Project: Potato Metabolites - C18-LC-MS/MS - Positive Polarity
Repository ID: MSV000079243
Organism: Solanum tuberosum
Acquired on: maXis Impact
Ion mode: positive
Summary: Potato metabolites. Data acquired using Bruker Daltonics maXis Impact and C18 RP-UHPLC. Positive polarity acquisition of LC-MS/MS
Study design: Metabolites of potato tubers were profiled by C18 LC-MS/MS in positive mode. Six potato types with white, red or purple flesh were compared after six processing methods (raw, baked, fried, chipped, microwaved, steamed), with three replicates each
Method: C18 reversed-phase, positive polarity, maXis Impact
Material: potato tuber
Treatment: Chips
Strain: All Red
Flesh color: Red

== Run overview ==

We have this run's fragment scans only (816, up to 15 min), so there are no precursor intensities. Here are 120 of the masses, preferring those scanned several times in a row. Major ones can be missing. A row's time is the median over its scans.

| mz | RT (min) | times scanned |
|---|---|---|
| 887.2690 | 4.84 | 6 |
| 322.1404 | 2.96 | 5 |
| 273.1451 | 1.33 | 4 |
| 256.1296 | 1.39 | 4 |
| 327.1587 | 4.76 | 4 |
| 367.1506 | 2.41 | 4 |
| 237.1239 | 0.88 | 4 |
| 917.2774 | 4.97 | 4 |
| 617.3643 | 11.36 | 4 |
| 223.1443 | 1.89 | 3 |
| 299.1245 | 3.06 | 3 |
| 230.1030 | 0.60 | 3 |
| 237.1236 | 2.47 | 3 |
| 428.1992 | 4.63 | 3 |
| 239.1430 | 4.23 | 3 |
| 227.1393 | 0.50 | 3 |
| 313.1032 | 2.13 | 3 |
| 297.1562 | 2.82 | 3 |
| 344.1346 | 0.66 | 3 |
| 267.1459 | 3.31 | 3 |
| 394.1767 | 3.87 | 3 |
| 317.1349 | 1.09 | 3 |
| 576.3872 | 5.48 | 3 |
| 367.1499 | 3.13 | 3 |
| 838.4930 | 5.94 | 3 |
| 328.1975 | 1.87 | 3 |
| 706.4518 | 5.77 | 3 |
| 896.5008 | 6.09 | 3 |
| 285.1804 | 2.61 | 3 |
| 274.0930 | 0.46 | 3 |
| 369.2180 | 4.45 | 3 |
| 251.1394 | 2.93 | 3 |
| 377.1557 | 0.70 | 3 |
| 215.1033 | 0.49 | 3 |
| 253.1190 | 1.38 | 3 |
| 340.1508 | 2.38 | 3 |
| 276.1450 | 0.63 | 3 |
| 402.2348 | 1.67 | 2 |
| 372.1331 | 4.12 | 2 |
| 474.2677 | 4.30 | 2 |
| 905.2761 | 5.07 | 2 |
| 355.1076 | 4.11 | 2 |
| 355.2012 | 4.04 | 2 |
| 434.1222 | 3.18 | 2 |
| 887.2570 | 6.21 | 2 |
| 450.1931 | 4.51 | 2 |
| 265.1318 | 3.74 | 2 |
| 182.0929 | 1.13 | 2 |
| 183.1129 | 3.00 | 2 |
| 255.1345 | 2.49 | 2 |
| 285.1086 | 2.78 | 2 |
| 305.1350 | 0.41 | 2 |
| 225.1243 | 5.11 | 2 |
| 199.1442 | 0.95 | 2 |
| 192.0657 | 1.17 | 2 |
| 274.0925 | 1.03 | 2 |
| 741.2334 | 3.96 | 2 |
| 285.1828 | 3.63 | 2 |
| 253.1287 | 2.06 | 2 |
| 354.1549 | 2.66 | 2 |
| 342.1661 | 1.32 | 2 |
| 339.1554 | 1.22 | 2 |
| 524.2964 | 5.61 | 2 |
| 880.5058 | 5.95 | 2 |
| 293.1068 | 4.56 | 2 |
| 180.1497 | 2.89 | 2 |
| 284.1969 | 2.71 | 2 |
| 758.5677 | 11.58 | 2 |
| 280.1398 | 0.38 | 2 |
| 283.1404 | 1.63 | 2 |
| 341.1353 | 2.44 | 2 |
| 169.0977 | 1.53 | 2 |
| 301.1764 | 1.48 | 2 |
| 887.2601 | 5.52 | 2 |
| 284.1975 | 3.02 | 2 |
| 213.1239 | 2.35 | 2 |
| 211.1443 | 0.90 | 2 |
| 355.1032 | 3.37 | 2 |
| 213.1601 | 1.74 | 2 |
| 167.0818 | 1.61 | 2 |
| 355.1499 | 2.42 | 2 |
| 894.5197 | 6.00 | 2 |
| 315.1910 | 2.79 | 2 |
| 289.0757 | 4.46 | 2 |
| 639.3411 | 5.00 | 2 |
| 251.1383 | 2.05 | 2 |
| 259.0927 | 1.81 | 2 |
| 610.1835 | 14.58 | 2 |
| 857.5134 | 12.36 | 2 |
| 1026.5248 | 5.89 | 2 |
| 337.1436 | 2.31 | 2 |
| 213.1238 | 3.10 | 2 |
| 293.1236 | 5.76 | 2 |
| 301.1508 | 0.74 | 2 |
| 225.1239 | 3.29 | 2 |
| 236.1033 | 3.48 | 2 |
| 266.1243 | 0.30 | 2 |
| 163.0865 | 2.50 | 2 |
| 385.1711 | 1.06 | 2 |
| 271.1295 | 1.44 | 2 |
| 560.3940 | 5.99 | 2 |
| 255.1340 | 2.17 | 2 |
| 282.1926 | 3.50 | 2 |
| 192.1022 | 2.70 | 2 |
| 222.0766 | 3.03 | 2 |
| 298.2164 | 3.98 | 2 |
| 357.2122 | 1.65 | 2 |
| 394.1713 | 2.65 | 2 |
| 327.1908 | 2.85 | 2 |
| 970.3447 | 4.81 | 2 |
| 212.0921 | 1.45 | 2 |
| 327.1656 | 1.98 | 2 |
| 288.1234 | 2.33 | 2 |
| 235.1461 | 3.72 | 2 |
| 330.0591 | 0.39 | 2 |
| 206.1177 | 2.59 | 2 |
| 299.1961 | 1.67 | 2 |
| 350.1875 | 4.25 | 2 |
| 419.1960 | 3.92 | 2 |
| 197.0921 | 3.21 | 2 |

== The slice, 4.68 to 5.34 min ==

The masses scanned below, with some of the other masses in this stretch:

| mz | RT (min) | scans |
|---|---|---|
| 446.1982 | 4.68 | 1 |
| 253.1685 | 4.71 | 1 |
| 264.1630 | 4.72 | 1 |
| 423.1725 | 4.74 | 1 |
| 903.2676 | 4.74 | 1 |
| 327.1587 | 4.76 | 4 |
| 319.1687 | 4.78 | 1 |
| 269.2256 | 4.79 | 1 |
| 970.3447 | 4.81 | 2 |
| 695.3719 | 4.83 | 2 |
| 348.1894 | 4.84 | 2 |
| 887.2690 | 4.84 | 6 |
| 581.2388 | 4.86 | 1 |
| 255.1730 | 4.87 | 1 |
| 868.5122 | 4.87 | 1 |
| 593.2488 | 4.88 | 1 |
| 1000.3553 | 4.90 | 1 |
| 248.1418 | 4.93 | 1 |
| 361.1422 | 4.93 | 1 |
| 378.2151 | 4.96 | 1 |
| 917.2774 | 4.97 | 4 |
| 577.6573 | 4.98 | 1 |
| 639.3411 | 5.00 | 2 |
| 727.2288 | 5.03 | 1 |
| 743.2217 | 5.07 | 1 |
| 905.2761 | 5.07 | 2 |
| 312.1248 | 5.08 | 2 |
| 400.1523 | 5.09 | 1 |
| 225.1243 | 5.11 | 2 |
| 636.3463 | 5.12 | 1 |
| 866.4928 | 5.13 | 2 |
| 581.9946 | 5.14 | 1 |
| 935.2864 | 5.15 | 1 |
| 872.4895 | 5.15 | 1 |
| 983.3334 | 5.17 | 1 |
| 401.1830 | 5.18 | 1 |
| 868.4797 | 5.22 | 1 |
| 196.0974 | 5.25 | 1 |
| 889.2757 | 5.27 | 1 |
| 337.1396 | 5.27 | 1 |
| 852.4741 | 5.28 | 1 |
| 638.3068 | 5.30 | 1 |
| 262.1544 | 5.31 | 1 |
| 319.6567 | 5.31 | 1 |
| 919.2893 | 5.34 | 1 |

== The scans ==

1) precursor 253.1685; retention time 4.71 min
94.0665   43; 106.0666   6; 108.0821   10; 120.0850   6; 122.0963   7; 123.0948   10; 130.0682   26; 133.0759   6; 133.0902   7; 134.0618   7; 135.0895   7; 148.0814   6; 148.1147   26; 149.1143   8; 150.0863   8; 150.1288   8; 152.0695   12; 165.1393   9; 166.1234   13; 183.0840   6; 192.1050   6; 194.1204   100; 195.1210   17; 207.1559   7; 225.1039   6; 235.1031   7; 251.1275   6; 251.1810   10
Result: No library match. Formula: undetermined. Fragments with one fitting formula: 166.1234 C10H16NO+, 165.1393 C10H17N2+, 150.1288 C10H16N+, 122.0963 C8H12N+.

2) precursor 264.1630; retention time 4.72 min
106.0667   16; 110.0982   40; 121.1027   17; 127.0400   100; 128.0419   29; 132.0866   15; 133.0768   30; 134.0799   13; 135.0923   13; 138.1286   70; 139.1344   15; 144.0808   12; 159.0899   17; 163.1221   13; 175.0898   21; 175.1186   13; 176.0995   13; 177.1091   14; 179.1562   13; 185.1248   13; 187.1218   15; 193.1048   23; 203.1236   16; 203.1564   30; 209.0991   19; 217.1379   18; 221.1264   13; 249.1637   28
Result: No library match. Formula: undetermined.

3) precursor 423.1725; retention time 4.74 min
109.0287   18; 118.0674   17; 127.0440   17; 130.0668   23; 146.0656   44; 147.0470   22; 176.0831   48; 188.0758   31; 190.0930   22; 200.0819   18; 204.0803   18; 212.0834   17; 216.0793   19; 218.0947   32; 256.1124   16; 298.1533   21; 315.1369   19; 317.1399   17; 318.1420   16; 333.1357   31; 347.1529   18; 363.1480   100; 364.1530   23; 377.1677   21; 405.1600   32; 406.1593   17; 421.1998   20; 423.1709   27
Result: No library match. Formula: undetermined. Losses from the precursor: H2O to 405.1600, CH2O2 to 377.1677.

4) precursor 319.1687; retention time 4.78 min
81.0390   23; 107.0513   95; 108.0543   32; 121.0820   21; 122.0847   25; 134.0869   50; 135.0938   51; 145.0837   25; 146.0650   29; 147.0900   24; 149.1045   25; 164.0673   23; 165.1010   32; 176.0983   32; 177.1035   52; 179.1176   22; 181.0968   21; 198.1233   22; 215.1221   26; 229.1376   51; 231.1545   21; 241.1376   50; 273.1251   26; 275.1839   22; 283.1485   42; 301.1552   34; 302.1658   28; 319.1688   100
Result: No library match. Formula candidates: C14H27N2O4S+, score 0.20. Losses from the precursor: 2 H2O to 283.1485, C2H6O to 273.1251.

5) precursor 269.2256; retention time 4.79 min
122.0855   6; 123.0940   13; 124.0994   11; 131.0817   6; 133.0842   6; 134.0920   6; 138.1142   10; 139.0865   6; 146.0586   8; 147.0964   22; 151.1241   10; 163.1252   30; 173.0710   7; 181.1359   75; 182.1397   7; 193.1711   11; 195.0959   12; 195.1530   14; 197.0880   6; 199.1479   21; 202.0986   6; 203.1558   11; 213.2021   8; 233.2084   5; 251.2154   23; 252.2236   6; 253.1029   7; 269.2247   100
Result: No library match. Formula: undetermined. Losses from the precursor: H2O to 251.2154.

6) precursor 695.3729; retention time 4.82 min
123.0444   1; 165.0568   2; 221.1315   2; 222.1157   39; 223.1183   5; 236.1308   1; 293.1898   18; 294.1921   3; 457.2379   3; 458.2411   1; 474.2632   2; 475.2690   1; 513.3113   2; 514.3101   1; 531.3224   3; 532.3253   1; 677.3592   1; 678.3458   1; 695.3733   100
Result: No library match. Formula candidates: C35H55N2O12+, score 0.17.

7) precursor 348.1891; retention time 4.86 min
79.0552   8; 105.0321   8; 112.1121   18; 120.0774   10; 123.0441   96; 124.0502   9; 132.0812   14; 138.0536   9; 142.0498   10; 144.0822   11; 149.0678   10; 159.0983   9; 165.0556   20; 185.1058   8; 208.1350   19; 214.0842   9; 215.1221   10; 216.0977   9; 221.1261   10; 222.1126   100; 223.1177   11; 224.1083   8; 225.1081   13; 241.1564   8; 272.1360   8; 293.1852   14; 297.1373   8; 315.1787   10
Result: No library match. Formula: undetermined. Fragments with one fitting formula: 142.0498 C6H8NO3+, 132.0812 C9H10N+, 112.1121 C7H14N+, 79.0552 C6H7+.

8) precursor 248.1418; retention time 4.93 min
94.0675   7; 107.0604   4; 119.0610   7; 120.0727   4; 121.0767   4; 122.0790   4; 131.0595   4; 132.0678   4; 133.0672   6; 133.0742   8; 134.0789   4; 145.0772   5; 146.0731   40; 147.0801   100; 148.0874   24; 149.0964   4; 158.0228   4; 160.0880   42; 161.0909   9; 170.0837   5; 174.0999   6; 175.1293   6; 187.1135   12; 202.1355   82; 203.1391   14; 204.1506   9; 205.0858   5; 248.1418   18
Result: Tentative composition C13H18N3O2+. Confidence 0.75.
Peaks: 248.1418 C13H18N3O2+ (precursor); 204.1506 C12H18N3+ loss of CO2; 149.0964 C10H13O+ loss of C3H5N3O; 148.0874 C8H10N3+ loss of C5H8O2; 147.0801 C10H11O+ loss of C3H7N3O; 146.0731 C10H10O+•; 131.0595 C8H7N2+ loss of C5H11NO2; 119.0610 C7H7N2+ loss of C6H11NO2; 107.0604 C6H7N2+ loss of C7H11NO2

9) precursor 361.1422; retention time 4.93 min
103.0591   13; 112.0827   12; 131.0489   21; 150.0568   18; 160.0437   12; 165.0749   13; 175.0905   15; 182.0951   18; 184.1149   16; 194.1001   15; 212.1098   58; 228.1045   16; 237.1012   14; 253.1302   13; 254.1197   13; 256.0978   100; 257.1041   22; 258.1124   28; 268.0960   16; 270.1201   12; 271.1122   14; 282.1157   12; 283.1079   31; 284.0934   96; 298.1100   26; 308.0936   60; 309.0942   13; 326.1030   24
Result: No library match. Formula candidates: C15H25N2O6S+, score 0.17.

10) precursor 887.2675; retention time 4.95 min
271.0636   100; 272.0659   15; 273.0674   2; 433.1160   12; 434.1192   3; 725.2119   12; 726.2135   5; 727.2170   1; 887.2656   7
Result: Ion C42H47O21+, likely [M]+ of C42H47O21; structure open.

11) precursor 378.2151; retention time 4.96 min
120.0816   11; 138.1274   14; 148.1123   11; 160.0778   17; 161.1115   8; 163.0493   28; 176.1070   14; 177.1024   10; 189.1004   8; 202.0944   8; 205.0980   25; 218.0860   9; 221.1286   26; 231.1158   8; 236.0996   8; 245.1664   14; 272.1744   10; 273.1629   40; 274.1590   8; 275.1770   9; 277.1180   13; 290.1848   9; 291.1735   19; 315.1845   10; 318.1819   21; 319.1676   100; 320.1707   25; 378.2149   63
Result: Tentative composition C18H28N5O4+. This scan alone may not settle the call.

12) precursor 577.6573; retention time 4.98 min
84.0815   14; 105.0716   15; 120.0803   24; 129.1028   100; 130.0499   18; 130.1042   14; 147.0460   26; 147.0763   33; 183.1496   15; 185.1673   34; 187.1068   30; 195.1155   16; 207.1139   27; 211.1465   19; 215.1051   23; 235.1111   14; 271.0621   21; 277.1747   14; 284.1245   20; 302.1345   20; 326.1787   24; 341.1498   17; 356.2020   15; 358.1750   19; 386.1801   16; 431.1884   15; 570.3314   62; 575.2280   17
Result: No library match. Formula: undetermined. Fragments with one fitting formula: 130.0499 C5H8NO3+, 129.1028 C6H13N2O+, 120.0803 C8H10N+, 84.0815 C5H10N+.

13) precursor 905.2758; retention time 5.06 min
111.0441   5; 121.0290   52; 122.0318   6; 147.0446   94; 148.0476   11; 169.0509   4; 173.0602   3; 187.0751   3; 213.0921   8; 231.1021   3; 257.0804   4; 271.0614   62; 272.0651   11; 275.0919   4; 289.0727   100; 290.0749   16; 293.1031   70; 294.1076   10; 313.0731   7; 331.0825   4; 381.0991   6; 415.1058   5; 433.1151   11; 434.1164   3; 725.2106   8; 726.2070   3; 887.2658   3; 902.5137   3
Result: Ion C42H49O22+, likely [M+H]+ of C42H48O22; structure open. This scan alone may not settle the call. Confidence 0.85.
Possible structures for C42H48O22 [M+H]+ (probability): 0.10 CC1OC(OCC2OC(OC3=C(c4ccc(O)c(O)c4)OC4=CC(O)C=C(OC5OC(CO)C(O)C(O)C5O)C4=C3)C(O)C(O)C2O)C(O)C(O)C1OC(=O)C=Cc1ccc(O)cc1 (in silico); 0.90 not listed
Peaks: 415.1058 C14H23O14+; 381.0991 C21H17O7+; 293.1031 C15H17O6+; 289.0727 C15H13O6+; 271.0614 C15H11O5+; 257.0804 C15H13O4+; 213.0921 C14H13O2+; 147.0446 C9H7O2+; 121.0290 C7H5O2+; 111.0441 C6H7O2+

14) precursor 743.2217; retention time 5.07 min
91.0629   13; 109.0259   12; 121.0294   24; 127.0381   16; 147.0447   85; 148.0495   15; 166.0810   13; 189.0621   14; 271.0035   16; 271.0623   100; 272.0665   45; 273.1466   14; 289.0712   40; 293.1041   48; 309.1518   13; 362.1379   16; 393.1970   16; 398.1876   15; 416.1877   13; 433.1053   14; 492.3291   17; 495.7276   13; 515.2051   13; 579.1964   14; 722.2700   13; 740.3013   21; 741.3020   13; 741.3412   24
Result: Tentative composition C36H39O17+. This scan alone may not settle the call.

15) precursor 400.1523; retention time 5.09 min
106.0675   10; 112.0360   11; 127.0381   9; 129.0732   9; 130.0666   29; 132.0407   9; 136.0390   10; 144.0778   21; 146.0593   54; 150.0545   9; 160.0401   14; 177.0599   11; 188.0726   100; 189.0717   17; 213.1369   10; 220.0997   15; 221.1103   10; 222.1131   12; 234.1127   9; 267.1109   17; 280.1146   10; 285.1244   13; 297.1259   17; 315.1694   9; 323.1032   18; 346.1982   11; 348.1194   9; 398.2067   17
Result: Tentative composition C20H22N3O6+. This scan alone may not settle the call.

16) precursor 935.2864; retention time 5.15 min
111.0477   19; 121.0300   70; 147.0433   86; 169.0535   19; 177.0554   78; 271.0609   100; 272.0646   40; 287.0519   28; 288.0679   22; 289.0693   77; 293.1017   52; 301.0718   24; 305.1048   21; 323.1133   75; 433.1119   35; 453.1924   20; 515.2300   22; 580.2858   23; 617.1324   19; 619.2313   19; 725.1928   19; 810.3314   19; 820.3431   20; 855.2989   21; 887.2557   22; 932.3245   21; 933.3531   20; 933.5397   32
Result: Ion C43H51O23+, likely [M+H]+ of C43H50O23; structure open. This scan alone may not settle the call. Confidence 0.80.
Possible structures for C43H50O23 [M+H]+ (probability): 0.13 COc1cc(C=CC(=O)OC2C(C)OC(OCC3OC(OC4=C(c5ccc(O)c(O)c5)OC5=CC(O)C=C(OC6OC(CO)C(O)C(O)C6O)C5=C4)C(O)C(O)C3O)C(O)C2O)ccc1O (in silico); 0.87 not listed
Peaks: 887.2557 C42H47O21+ loss of CH4O2; 725.1928 C32H37O19+; 617.1324 C25H29O18+; 453.1924 C26H29O7+; 433.1119 C21H21O10+; 323.1133 C16H19O7+; 301.0718 C16H13O6+; 293.1017 C15H17O6+; 289.0693 C15H13O6+; 271.0609 C15H11O5+; 177.0554 C10H9O3+; 147.0433 C9H7O2+

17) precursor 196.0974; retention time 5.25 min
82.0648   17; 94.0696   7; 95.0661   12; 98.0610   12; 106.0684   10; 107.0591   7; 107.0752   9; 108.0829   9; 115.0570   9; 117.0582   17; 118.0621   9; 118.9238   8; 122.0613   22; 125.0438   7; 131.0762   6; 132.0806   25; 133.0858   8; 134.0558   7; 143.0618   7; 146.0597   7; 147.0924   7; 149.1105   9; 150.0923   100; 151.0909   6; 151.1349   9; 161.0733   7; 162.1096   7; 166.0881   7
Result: Ion C10H14NO3+, likely [M+H]+ of C10H13NO3; structure open. Confidence 0.86.
Peaks: 150.0923 C9H12NO+ loss of CH2O2; 146.0597 C9H8NO+; 132.0806 C9H10N+ loss of CH2O2 + H2O; 117.0582 C8H7N+•; 98.0610 C5H8NO+ loss of C5H6O2; 82.0648 C5H8N+ loss of C5H6O3

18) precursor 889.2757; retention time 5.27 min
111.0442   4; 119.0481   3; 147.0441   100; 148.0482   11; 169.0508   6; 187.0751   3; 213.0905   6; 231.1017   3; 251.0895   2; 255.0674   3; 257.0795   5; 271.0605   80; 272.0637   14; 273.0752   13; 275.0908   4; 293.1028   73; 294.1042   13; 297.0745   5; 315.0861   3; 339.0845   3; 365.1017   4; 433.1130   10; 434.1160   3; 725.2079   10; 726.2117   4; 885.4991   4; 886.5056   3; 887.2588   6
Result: Tentative composition C42H49O21+. Another ion of the same compound would help confirm this. Confidence 0.71.
Peaks: 433.1130 C21H21O10+; 365.1017 C21H17O6+; 297.0745 C17H13O5+; 293.1028 C15H17O6+; 273.0752 C15H13O5+; 271.0605 C15H11O5+; 257.0795 C15H13O4+; 213.0905 C14H13O2+; 147.0441 C9H7O2+

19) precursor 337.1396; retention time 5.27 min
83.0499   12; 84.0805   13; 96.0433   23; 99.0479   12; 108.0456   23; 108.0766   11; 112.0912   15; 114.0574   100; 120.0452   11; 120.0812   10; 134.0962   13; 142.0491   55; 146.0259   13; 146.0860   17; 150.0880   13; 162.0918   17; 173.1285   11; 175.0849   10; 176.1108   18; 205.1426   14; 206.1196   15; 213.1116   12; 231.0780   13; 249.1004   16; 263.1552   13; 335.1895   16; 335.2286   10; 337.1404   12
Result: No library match. Formula: undetermined. Fragments with one fitting formula: 134.0962 C9H12N+, 120.0812 C8H10N+, 84.0805 C5H10N+, 83.0499 C5H7O+.

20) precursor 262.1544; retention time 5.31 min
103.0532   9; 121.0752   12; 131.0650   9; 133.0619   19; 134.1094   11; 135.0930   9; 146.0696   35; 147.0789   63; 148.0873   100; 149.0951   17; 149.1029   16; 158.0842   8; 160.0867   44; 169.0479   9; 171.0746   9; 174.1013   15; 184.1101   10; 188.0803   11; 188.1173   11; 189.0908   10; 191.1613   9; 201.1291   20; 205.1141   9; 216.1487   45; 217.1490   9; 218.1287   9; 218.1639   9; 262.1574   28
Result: Ion C14H20N3O2+, likely [M+H]+ of C14H19N3O2; structure open. Confidence 0.78.
Peaks: 262.1574 C14H20N3O2+ (precursor); 218.1639 C13H20N3+ loss of CO2; 218.1287 C12H16N3O+ loss of C2H4O; 216.1487 C13H18N3+ loss of CH2O2; 189.0908 C12H13O2+ loss of C2H7N3; 188.1173 C11H14N3+ loss of C3H6O2; 188.0803 C10H10N3O+ loss of C4H10O; 174.1013 C10H12N3+ loss of C4H8O2; 160.0867 C9H10N3+ loss of C5H10O2; 149.0951 C10H13O+ loss of C4H7N3O; 148.0873 C8H10N3+ loss of C6H10O2; 147.0789 C8H9N3+•; 134.1094 C10H14+•; 121.0752 C7H9N2+ loss of C7H11NO2; 103.0532 C8H7+ loss of C6H13N3O2

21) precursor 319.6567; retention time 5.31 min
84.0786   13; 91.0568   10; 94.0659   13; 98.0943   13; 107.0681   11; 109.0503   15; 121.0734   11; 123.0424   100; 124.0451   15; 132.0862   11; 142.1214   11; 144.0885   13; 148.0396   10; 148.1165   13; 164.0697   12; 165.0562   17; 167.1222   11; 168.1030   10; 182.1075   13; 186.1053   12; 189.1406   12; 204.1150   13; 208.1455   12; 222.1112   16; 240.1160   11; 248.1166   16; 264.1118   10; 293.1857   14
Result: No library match. Formula: undetermined. Fragments with one fitting formula: 94.0659 C6H8N+.

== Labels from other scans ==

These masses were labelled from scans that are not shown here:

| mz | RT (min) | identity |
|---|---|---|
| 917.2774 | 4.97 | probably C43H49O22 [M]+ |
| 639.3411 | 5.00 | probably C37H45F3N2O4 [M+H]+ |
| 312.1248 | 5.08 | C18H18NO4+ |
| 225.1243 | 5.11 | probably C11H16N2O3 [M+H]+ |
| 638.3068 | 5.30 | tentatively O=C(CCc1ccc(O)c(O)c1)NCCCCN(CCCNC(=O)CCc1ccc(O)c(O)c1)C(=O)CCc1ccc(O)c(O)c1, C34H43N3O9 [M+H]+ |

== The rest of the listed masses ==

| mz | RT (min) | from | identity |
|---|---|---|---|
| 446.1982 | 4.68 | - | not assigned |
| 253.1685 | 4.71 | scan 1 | not assigned |
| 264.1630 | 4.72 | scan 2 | not assigned |
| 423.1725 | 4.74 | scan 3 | not assigned |
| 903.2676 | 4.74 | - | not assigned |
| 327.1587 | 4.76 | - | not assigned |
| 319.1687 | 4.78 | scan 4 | not assigned |
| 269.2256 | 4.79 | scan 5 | not assigned |
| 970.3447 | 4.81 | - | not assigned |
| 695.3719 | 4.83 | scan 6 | not assigned |
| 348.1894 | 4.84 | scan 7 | not assigned |
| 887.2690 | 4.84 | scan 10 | probably C42H47O21 [M]+ |
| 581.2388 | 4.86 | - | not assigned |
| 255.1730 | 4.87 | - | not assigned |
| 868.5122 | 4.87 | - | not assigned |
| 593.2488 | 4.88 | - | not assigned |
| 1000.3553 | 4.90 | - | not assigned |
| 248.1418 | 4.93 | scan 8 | tentatively C13H18N3O2+ |
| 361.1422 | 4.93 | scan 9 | not assigned |
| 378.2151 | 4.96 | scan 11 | tentatively C18H28N5O4+ |
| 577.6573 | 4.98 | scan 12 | not assigned |
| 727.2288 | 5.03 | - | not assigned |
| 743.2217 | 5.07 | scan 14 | tentatively C36H39O17+ |
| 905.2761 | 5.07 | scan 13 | probably C42H48O22 [M+H]+ |
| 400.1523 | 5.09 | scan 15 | tentatively C20H22N3O6+ |
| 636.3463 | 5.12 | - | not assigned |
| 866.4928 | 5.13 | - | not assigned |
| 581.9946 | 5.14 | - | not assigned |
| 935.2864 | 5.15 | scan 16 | probably C43H50O23 [M+H]+ |
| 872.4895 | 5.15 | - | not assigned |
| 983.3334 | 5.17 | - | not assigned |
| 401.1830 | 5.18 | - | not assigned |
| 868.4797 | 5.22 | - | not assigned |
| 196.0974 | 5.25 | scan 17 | probably C10H13NO3 [M+H]+ |
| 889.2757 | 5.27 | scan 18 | tentatively C42H49O21+ |
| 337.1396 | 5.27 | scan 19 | not assigned |
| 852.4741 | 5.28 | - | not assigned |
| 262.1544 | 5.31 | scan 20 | probably C14H19N3O2 [M+H]+ |
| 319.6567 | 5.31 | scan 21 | not assigned |
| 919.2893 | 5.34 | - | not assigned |